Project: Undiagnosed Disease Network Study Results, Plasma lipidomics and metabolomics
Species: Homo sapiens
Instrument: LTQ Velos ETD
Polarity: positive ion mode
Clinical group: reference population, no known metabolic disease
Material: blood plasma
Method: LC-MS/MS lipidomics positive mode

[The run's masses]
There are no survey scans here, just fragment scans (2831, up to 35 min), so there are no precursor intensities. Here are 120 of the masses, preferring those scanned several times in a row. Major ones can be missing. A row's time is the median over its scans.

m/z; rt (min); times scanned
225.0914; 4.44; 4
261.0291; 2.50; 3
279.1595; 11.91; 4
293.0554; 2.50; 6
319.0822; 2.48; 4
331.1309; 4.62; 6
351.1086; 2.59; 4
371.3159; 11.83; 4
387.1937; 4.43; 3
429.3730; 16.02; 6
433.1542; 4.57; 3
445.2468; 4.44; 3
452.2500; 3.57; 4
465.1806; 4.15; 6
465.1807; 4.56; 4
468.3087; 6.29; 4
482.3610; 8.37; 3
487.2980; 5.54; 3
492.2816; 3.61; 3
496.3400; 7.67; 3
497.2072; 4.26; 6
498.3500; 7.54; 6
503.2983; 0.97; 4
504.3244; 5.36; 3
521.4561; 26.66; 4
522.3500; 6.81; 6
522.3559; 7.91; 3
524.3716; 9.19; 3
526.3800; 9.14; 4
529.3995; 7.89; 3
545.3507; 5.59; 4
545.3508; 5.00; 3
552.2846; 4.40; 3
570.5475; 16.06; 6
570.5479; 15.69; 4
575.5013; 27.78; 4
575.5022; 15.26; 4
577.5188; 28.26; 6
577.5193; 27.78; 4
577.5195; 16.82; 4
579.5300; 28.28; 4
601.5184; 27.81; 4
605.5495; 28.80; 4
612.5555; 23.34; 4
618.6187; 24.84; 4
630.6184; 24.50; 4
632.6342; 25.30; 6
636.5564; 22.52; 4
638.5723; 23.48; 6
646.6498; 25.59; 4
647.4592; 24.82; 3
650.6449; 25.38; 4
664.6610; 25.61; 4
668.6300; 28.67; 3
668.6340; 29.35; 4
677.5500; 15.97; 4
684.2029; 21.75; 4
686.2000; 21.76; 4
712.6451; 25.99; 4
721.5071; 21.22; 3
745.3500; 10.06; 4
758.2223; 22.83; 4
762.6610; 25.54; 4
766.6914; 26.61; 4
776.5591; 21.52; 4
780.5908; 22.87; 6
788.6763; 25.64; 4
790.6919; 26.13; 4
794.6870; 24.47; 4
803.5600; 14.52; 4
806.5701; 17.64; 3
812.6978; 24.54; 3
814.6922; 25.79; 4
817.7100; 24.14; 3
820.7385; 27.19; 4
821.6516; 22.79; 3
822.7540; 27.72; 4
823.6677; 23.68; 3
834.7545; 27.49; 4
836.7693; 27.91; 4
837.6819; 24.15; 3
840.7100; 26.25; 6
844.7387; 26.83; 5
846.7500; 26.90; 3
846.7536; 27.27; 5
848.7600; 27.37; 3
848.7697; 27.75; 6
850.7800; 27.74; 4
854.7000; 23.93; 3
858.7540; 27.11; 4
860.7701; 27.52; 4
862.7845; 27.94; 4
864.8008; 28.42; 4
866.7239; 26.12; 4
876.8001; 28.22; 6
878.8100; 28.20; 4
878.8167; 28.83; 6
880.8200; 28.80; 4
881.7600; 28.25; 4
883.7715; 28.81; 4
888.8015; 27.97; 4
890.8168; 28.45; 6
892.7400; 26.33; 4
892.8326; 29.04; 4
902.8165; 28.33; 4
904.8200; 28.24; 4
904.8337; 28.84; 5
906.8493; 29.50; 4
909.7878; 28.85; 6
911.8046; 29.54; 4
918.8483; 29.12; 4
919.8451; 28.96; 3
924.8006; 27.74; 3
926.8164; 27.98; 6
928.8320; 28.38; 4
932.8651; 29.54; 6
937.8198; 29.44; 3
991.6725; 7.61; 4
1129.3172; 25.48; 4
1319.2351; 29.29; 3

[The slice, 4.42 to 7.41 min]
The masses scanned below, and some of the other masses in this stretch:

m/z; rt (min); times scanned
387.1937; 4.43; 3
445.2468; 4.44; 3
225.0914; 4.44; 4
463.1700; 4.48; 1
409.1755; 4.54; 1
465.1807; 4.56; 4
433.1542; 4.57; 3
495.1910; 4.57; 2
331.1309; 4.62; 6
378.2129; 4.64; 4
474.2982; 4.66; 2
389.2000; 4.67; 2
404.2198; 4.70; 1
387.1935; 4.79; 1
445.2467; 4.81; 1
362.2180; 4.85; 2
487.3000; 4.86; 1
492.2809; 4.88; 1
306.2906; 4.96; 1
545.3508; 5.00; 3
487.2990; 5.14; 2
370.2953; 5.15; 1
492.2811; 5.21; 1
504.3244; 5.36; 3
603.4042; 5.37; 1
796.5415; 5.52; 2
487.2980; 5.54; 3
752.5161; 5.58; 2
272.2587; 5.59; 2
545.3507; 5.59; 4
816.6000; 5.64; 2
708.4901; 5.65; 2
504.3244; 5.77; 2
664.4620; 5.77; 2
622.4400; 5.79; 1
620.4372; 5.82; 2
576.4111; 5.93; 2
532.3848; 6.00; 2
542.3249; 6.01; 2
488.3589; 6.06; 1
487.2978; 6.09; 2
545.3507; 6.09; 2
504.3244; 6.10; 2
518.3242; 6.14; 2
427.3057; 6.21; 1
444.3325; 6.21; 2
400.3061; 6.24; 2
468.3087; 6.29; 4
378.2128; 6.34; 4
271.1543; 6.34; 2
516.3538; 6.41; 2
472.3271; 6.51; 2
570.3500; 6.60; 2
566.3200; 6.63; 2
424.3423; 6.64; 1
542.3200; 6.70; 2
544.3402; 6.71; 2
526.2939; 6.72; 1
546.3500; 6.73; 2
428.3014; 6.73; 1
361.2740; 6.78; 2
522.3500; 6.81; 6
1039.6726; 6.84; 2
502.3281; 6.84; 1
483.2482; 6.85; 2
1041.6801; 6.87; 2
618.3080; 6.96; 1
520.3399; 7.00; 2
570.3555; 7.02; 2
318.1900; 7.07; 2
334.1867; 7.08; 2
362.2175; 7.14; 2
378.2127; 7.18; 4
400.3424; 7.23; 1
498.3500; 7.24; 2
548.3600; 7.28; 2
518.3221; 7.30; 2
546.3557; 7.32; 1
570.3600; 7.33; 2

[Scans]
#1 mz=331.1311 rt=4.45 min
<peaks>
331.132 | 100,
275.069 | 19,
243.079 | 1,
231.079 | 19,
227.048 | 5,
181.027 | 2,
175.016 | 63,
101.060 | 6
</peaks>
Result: Best ion formula, uncertain: C15H24O6P+. Confidence 0.50.
Possible structures for C15H23O6P [M+H]+ (probability): CCCCOP(=O)(OCC1(CO)COC1)Oc1ccccc1 (in silico) (0.15); none of these (0.85)
Peaks: m/z 331.132 C15H24O6P+ (precursor); m/z 275.069 C11H16O6P+ (C4H8 lost); m/z 231.079 C10H16O4P+ (C5H8O2 lost); m/z 227.048 C10H12O4P+ (C5H12O2 lost); m/z 175.016 C6H8O4P+ (C9H16O2 lost); m/z 101.060 C5H9O2+

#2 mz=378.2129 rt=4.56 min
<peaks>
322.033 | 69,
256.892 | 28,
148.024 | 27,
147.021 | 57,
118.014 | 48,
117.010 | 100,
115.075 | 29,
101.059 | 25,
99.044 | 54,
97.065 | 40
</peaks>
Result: Best ion formula, uncertain: C17H32NO8+. This scan alone may not settle the call. Confidence 0.78.
Peaks: m/z 115.075 C6H11O2+; m/z 101.059 C5H9O2+; m/z 99.044 C5H7O2+; m/z 97.065 C6H9O+

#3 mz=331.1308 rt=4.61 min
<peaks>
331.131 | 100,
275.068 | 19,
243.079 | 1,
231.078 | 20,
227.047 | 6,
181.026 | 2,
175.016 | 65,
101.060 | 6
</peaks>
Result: Best ion formula, uncertain: C15H24O6P+. Confidence 0.50.
Possible structures for C15H23O6P [M+H]+ (probability): CCCCOP(=O)(OCC1(CO)COC1)Oc1ccccc1 (in silico) (0.15); none of these (0.85)
Peaks: m/z 331.131 C15H24O6P+ (precursor); m/z 275.068 C11H16O6P+ (C4H8 lost); m/z 231.078 C10H16O4P+ (C5H8O2 lost); m/z 227.047 C10H12O4P+ (C5H12O2 lost); m/z 175.016 C6H8O4P+ (C9H16O2 lost); m/z 101.060 C5H9O2+

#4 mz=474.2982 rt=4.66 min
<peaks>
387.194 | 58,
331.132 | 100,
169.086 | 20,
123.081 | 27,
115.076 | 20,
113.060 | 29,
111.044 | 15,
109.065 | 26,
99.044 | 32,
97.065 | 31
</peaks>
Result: Tentative formulas, best first: C24H45NO6P+ 0.53. The first would be C24H44NO6P as [M+H]+. Assuming C24H45NO6P+: fragment formulas: 387.194 C19H32O6P+, 331.132 C15H24O6P+, 169.086 C9H13O3+, 123.081 C8H11O+, 115.076 C6H11O2+, 113.060 C6H9O2+, 111.044 C6H7O2+, 109.065 C7H9O+, 99.044 C5H7O2+, 97.065 C6H9O+.

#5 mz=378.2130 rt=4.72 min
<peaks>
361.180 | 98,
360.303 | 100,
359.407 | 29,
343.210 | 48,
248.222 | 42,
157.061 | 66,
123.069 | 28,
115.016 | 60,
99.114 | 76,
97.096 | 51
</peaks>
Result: Best ion formula, uncertain: C17H32NO8+. This scan alone may not settle the call. Some main peaks are unassigned, so the spectrum may be mixed.

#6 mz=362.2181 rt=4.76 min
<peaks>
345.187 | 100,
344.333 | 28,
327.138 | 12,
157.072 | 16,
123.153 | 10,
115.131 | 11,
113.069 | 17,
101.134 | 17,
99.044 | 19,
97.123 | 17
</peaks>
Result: Best ion formula, uncertain: C17H32NO7+. This scan alone may not settle the call.

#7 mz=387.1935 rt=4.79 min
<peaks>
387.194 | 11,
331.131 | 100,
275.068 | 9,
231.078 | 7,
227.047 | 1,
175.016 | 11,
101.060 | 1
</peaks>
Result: Losses from the precursor: C4H8 to 331.131. Tentative formulas, best first: C19H32O6P+ 0.49.

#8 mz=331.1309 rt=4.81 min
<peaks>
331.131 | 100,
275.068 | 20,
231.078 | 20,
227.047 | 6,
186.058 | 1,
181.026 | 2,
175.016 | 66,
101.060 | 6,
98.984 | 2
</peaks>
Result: Best ion formula, uncertain: C15H24O6P+. Confidence 0.50.
Possible structures for C15H23O6P [M+H]+ (probability): CCCCOP(=O)(OCC1(CO)COC1)Oc1ccccc1 (in silico) (0.15); none of these (0.85)
Peaks: m/z 331.131 C15H24O6P+ (precursor); m/z 275.068 C11H16O6P+ (C4H8 lost); m/z 231.078 C10H16O4P+ (C5H8O2 lost); m/z 227.047 C10H12O4P+ (C5H12O2 lost); m/z 175.016 C6H8O4P+ (C9H16O2 lost); m/z 101.060 C5H9O2+

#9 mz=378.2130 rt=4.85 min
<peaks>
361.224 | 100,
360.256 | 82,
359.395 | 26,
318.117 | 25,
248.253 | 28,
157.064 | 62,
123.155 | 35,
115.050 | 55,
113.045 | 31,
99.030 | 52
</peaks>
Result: Best ion formula, uncertain: C17H32NO8+. This scan alone may not settle the call. Some main peaks are unassigned, so the spectrum may be mixed.

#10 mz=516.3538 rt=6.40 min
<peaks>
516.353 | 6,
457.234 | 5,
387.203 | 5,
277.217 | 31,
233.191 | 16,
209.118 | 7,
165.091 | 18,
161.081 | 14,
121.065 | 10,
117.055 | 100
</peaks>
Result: Ion C27H50NO8+, likely [M+NH4]+ of C27H46O8; structure open. Confidence 0.99.
Possible structures for C27H46O8 [M+NH4]+ (probability): COC(=O)COCCOCCOCCOCCOCCOc1ccc(C(C)(C)CC(C)(C)C)cc1 (in silico) (0.23); none of these (0.77)
Peaks: m/z 516.353 C27H50NO8+ (precursor); m/z 387.203 C19H31O8+ (C8H19N lost); m/z 277.217 C18H29O2+; m/z 233.191 C16H25O+; m/z 209.118 C12H17O3+; m/z 165.091 C10H13O2+; m/z 161.081 C7H13O4+; m/z 121.065 C8H9O+; m/z 117.055 C5H9O3+

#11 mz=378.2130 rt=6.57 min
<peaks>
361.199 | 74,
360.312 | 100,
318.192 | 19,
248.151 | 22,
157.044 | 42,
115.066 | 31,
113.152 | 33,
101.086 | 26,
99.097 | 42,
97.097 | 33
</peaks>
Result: Losses from the precursor: C2H4O2 to 318.192.

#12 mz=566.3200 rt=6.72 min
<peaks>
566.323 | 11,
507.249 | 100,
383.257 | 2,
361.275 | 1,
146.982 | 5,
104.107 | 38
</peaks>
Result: Likely the lipid LPC 20:4 (C28H50NO7P, [M+Na]+). Confidence 0.89.
Peaks: m/z 566.323 C28H50NNaO7P+ (precursor); m/z 507.249 C25H41NaO7P+ (C3H9N lost); m/z 146.982 C2H5NaO4P+; m/z 104.107 C5H14NO+

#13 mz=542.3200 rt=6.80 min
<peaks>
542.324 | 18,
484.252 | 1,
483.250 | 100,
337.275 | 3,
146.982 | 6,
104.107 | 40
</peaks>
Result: Ion C26H50NNaO7P+, likely [M+Na]+ of C26H50NO7P; structure open. Confidence 0.97.
Peaks: m/z 542.324 C26H50NNaO7P+ (precursor); m/z 483.250 C23H41NaO7P+ (C3H9N lost); m/z 146.982 C2H5NaO4P+; m/z 104.107 C5H14NO+

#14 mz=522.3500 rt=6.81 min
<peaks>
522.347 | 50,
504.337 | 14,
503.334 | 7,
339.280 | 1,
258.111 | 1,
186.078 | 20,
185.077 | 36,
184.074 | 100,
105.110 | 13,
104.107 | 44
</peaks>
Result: Low-mass fragments fit 104.107 C5H14NO+. Commonly read as 104.107 (choline), though other structures fit. Tentative formulas, best first: C26H49N3NaO6+ 0.10.

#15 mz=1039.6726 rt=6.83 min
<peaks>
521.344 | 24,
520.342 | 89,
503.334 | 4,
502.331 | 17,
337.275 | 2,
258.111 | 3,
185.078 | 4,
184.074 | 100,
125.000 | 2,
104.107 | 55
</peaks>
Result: Best ion formula, uncertain: C52H101N2O14P2+. Confidence 0.84.
Peaks: m/z 184.074 C5H15NO4P+; m/z 104.107 C5H14NO+

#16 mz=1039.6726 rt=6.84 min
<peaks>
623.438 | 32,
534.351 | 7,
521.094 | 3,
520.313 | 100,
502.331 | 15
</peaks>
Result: Best ion formula, uncertain: C52H101N2O14P2+. This scan alone may not settle the call. Some main peaks are unassigned, so the spectrum may be mixed.

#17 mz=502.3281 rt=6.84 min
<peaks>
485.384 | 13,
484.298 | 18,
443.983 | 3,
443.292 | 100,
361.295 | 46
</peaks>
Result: Best ion formula, uncertain: C28H44N3O5+. Confidence 0.55.
Peaks: m/z 443.292 C26H39N2O4+ (C2H5NO lost)

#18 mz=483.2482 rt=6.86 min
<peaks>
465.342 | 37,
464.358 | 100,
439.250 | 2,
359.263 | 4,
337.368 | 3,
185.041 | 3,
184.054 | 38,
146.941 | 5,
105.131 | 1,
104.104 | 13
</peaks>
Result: Best ion formula, uncertain: C23H41NaO7P+. Another ion of the same compound would help confirm this. Some main peaks are unassigned, so the spectrum may be mixed.

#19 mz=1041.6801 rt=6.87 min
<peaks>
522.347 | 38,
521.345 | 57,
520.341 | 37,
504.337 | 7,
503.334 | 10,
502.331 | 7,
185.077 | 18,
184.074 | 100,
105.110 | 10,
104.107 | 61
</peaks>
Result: Best ion formula, uncertain: C52H101N2O14P2+. What was isolated is the M+2 isotope of that ion. Confidence 0.81.

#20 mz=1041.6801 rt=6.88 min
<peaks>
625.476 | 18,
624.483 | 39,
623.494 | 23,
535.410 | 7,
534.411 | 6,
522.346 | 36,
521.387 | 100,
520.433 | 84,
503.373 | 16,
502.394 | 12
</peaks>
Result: Best ion formula, uncertain: C52H101N2O14P2+. What was isolated is the M+2 isotope of that ion.

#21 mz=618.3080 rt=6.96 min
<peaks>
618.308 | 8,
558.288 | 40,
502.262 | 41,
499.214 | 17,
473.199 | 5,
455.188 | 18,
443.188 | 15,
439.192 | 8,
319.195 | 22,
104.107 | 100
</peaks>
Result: Losses from the precursor: C2H4O2 to 558.288. Low-mass fragments fit 104.107 C5H14NO+. Commonly read as 104.107 (choline), though other structures fit.

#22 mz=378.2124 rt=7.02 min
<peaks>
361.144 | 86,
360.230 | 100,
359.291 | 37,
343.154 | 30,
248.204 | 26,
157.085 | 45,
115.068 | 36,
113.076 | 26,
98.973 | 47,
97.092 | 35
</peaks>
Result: Best ion formula, uncertain: C17H32NO8+. This scan alone may not settle the call. Some main peaks are unassigned, so the spectrum may be mixed.

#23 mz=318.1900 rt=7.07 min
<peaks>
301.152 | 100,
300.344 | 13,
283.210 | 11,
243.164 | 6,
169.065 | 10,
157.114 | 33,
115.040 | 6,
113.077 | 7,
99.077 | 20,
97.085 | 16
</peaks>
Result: Composition C15H28NO6+; not identified further. This scan alone may not settle the call.

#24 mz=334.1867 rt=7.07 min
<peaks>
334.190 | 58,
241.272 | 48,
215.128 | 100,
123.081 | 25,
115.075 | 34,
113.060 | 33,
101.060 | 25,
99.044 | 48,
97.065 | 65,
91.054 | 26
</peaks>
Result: Ion C15H28NO7+, likely [M+NH4]+ of C15H24O7; structure open. This scan alone may not settle the call. Confidence 0.73.
Peaks: m/z 334.190 C15H28NO7+ (precursor); m/z 215.128 C11H19O4+ (C4H9NO3 lost); m/z 123.081 C8H11O+; m/z 115.075 C6H11O2+; m/z 113.060 C6H9O2+; m/z 101.060 C5H9O2+; m/z 99.044 C5H7O2+; m/z 97.065 C6H9O+; m/z 91.054 C7H7+

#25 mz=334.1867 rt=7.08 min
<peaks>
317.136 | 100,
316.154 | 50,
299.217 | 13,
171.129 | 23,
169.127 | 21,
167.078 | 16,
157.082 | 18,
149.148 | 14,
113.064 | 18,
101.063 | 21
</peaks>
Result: Best ion formula, uncertain: C15H28NO7+. This scan alone may not settle the call. Some main peaks are unassigned, so the spectrum may be mixed.

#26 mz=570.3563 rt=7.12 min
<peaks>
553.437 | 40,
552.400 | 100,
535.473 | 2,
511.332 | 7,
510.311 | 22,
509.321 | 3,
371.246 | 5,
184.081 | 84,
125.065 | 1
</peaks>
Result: Best ion formula, uncertain: C30H53NO7P+. This scan alone may not settle the call. Some main peaks are unassigned, so the spectrum may be mixed.

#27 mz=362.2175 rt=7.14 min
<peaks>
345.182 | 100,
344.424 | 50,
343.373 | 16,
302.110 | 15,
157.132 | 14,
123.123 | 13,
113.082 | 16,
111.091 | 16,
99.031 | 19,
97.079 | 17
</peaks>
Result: Composition C17H32NO7+; not identified further. This scan alone may not settle the call.

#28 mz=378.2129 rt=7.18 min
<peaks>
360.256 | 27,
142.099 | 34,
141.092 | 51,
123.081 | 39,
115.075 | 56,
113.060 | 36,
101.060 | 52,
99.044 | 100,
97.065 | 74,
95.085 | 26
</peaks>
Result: Best ion formula, uncertain: C17H32NO8+. This scan alone may not settle the call. Confidence 0.70.
Peaks: m/z 141.092 C8H13O2+; m/z 123.081 C8H11O+; m/z 115.075 C6H11O2+; m/z 113.060 C6H9O2+; m/z 101.060 C5H9O2+; m/z 99.044 C5H7O2+; m/z 97.065 C6H9O+; m/z 95.085 C7H11+

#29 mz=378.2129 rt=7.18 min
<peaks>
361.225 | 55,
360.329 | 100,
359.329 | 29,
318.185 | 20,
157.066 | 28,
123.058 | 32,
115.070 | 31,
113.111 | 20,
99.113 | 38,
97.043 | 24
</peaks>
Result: Best ion formula, uncertain: C17H32NO8+. This scan alone may not settle the call. Some main peaks are unassigned, so the spectrum may be mixed.

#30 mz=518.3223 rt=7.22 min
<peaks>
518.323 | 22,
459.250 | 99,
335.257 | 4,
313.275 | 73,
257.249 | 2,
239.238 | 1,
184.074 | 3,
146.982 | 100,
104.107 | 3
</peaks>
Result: Tentatively the lipid LPC 16:0 (C24H50NO7P, [M+Na]+). Confidence 0.64.
Peaks: m/z 518.323 C24H50NNaO7P+ (precursor); m/z 459.250 C21H41NaO7P+ (C3H9N lost); m/z 313.275 C19H37O3+; m/z 146.982 C2H5NaO4P+

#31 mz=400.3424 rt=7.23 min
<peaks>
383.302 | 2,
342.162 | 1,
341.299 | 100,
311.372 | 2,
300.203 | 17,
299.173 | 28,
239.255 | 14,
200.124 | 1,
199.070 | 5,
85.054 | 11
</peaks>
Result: Best ion formula, uncertain: C23H46NO4+. Some main peaks are unassigned, so the spectrum may be mixed.

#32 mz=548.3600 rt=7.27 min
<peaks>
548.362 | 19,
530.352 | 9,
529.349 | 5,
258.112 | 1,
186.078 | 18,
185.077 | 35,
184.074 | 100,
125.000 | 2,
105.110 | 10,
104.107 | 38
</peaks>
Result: Tentatively the lipid LPC 20:3 (C28H52NO7P, [M+H]+). What was isolated is the M+2 isotope of that ion. Confidence 0.50.

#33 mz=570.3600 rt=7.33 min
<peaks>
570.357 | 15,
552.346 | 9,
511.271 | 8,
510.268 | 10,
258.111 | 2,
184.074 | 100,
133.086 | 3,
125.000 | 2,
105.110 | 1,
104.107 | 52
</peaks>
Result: Low-mass fragments fit 104.107 C5H14NO+. Commonly read as 104.107 (choline), though other structures fit. Tentative formulas, best first: C37H48NO4+ 0.49.

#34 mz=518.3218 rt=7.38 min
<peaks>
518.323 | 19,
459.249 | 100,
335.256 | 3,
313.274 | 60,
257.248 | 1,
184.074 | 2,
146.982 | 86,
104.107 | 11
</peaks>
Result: Tentatively the lipid LPC 16:0 (C24H50NO7P, [M+Na]+). Confidence 0.64.
Peaks: m/z 518.323 C24H50NNaO7P+ (precursor); m/z 459.249 C21H41NaO7P+ (C3H9N lost); m/z 313.274 C19H37O3+; m/z 146.982 C2H5NaO4P+; m/z 104.107 C5H14NO+

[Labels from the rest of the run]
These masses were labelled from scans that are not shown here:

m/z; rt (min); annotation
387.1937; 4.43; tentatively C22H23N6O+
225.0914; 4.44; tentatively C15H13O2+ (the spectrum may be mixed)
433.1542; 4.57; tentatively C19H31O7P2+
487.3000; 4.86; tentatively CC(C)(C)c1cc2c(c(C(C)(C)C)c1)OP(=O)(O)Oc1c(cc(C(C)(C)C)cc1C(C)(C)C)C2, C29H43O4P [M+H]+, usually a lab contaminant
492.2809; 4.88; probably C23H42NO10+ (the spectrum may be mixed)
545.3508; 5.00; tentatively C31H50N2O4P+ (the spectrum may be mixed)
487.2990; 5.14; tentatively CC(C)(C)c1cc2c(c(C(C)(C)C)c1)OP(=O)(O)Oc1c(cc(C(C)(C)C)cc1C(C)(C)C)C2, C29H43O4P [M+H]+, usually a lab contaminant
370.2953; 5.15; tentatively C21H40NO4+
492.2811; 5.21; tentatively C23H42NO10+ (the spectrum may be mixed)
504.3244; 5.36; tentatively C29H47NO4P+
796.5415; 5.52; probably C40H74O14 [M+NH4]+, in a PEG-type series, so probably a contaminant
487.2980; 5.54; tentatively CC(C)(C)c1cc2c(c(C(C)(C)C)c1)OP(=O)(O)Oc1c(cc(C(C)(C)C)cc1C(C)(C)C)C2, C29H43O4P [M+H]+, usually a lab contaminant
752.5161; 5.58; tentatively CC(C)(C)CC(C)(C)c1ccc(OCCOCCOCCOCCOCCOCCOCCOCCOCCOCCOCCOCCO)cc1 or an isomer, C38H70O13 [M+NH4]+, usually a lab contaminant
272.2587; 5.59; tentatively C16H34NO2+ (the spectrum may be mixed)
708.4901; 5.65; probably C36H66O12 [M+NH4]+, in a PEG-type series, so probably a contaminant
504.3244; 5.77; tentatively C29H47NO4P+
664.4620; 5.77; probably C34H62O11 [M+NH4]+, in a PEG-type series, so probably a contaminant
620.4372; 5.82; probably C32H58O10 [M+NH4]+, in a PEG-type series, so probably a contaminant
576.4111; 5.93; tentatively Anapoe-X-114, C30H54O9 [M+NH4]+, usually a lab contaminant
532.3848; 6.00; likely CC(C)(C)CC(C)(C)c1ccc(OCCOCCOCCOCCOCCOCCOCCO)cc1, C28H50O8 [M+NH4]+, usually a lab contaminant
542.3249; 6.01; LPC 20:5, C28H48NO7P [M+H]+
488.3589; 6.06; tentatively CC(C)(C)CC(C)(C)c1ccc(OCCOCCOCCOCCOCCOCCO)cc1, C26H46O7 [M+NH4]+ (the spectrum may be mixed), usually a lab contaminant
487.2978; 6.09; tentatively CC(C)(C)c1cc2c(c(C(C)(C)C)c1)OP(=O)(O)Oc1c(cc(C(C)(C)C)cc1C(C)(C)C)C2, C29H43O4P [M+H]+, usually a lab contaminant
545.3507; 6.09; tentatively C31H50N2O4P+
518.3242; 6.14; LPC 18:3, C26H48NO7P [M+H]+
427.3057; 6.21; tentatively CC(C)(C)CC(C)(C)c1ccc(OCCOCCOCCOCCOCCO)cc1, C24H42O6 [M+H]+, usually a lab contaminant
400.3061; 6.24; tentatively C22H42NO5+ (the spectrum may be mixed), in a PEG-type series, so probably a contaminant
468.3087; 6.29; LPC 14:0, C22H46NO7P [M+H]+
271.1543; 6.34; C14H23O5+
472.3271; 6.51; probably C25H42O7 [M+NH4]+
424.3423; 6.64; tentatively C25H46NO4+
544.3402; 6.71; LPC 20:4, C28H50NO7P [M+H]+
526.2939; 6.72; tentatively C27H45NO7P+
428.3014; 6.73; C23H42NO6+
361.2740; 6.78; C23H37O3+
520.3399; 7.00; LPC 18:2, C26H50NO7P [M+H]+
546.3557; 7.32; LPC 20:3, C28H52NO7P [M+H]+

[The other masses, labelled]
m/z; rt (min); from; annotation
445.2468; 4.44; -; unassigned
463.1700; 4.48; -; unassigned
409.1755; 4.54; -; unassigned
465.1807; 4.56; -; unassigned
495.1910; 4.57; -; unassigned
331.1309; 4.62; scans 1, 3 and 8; tentatively C15H24O6P+
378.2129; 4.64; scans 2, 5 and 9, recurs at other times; tentatively C17H32NO8+ (perhaps background, or a peak's tail)
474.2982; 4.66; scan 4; unassigned
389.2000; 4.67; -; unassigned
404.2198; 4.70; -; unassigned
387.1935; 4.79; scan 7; unassigned
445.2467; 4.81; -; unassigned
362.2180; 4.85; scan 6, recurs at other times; tentatively C17H32NO7+ (perhaps background, or a peak's tail)
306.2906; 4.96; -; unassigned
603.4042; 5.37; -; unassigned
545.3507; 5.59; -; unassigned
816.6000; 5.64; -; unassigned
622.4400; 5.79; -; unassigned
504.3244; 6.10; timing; probably [M+NH4]+ of the molecule that gives 487.2978 (C29H43O4P), usually a lab contaminant
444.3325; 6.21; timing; probably [M+NH4]+ of the molecule that gives 427.3057 (tentatively CC(C)(C)CC(C)(C)c1ccc(OCCOCCOCCOCCOCCO)cc1), usually a lab contaminant
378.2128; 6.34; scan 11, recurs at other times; unassigned (perhaps background, or a peak's tail)
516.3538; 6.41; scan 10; probably C27H46O8 [M+NH4]+
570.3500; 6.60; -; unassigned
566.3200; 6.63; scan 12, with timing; probably [M+Na]+ of the molecule that gives 544.3402 (LPC 20:4)
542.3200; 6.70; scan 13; probably C26H50NO7P [M+Na]+
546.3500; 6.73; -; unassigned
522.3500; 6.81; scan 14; unassigned
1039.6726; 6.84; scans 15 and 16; tentatively C52H101N2O14P2+
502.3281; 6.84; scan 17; tentatively C28H44N3O5+
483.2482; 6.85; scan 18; tentatively C23H41NaO7P+ (the spectrum may be mixed)
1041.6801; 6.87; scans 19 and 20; perhaps an isotope peak of C52H101N2O14P2+
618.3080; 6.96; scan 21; unassigned
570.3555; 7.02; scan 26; tentatively C30H53NO7P+ (the spectrum may be mixed)
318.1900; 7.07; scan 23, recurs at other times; probably C15H28NO6+ (perhaps background, or a peak's tail)
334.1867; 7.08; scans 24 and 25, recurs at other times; probably C15H24O7 [M+NH4]+ (perhaps background, or a peak's tail)
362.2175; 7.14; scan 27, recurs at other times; probably C17H32NO7+ (perhaps background, or a peak's tail)
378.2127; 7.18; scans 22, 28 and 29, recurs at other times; tentatively C17H32NO8+ (the spectrum may be mixed) (perhaps background, or a peak's tail)
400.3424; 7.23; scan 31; tentatively C23H46NO4+ (the spectrum may be mixed)
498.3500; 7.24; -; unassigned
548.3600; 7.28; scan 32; perhaps an isotope peak of C28H53NO7P+
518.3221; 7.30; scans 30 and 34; tentatively LPC 16:0, C24H50NO7P [M+Na]+
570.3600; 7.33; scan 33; unassigned

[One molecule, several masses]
- At 6.09 min, 2 masses probably come from one molecule, tentatively CC(C)(C)c1cc2c(c(C(C)(C)C)c1)OP(=O)(O)Oc1c(cc(C(C)(C)C)cc1C(C)(C)C)C2 (C29H43O4P), usually a lab contaminant: 487.2978 [M+H]+ and 504.3244 [M+NH4]+.
- At 6.21 min, 2 masses probably come from one molecule, tentatively CC(C)(C)CC(C)(C)c1ccc(OCCOCCOCCOCCOCCO)cc1 (C24H42O6), usually a lab contaminant: 427.3057 [M+H]+ and 444.3325 [M+NH4]+.
- At 6.71 min, 2 masses probably come from one molecule, LPC 20:4 (C28H50NO7P): 544.3402 [M+H]+ and 566.3200 [M+Na]+.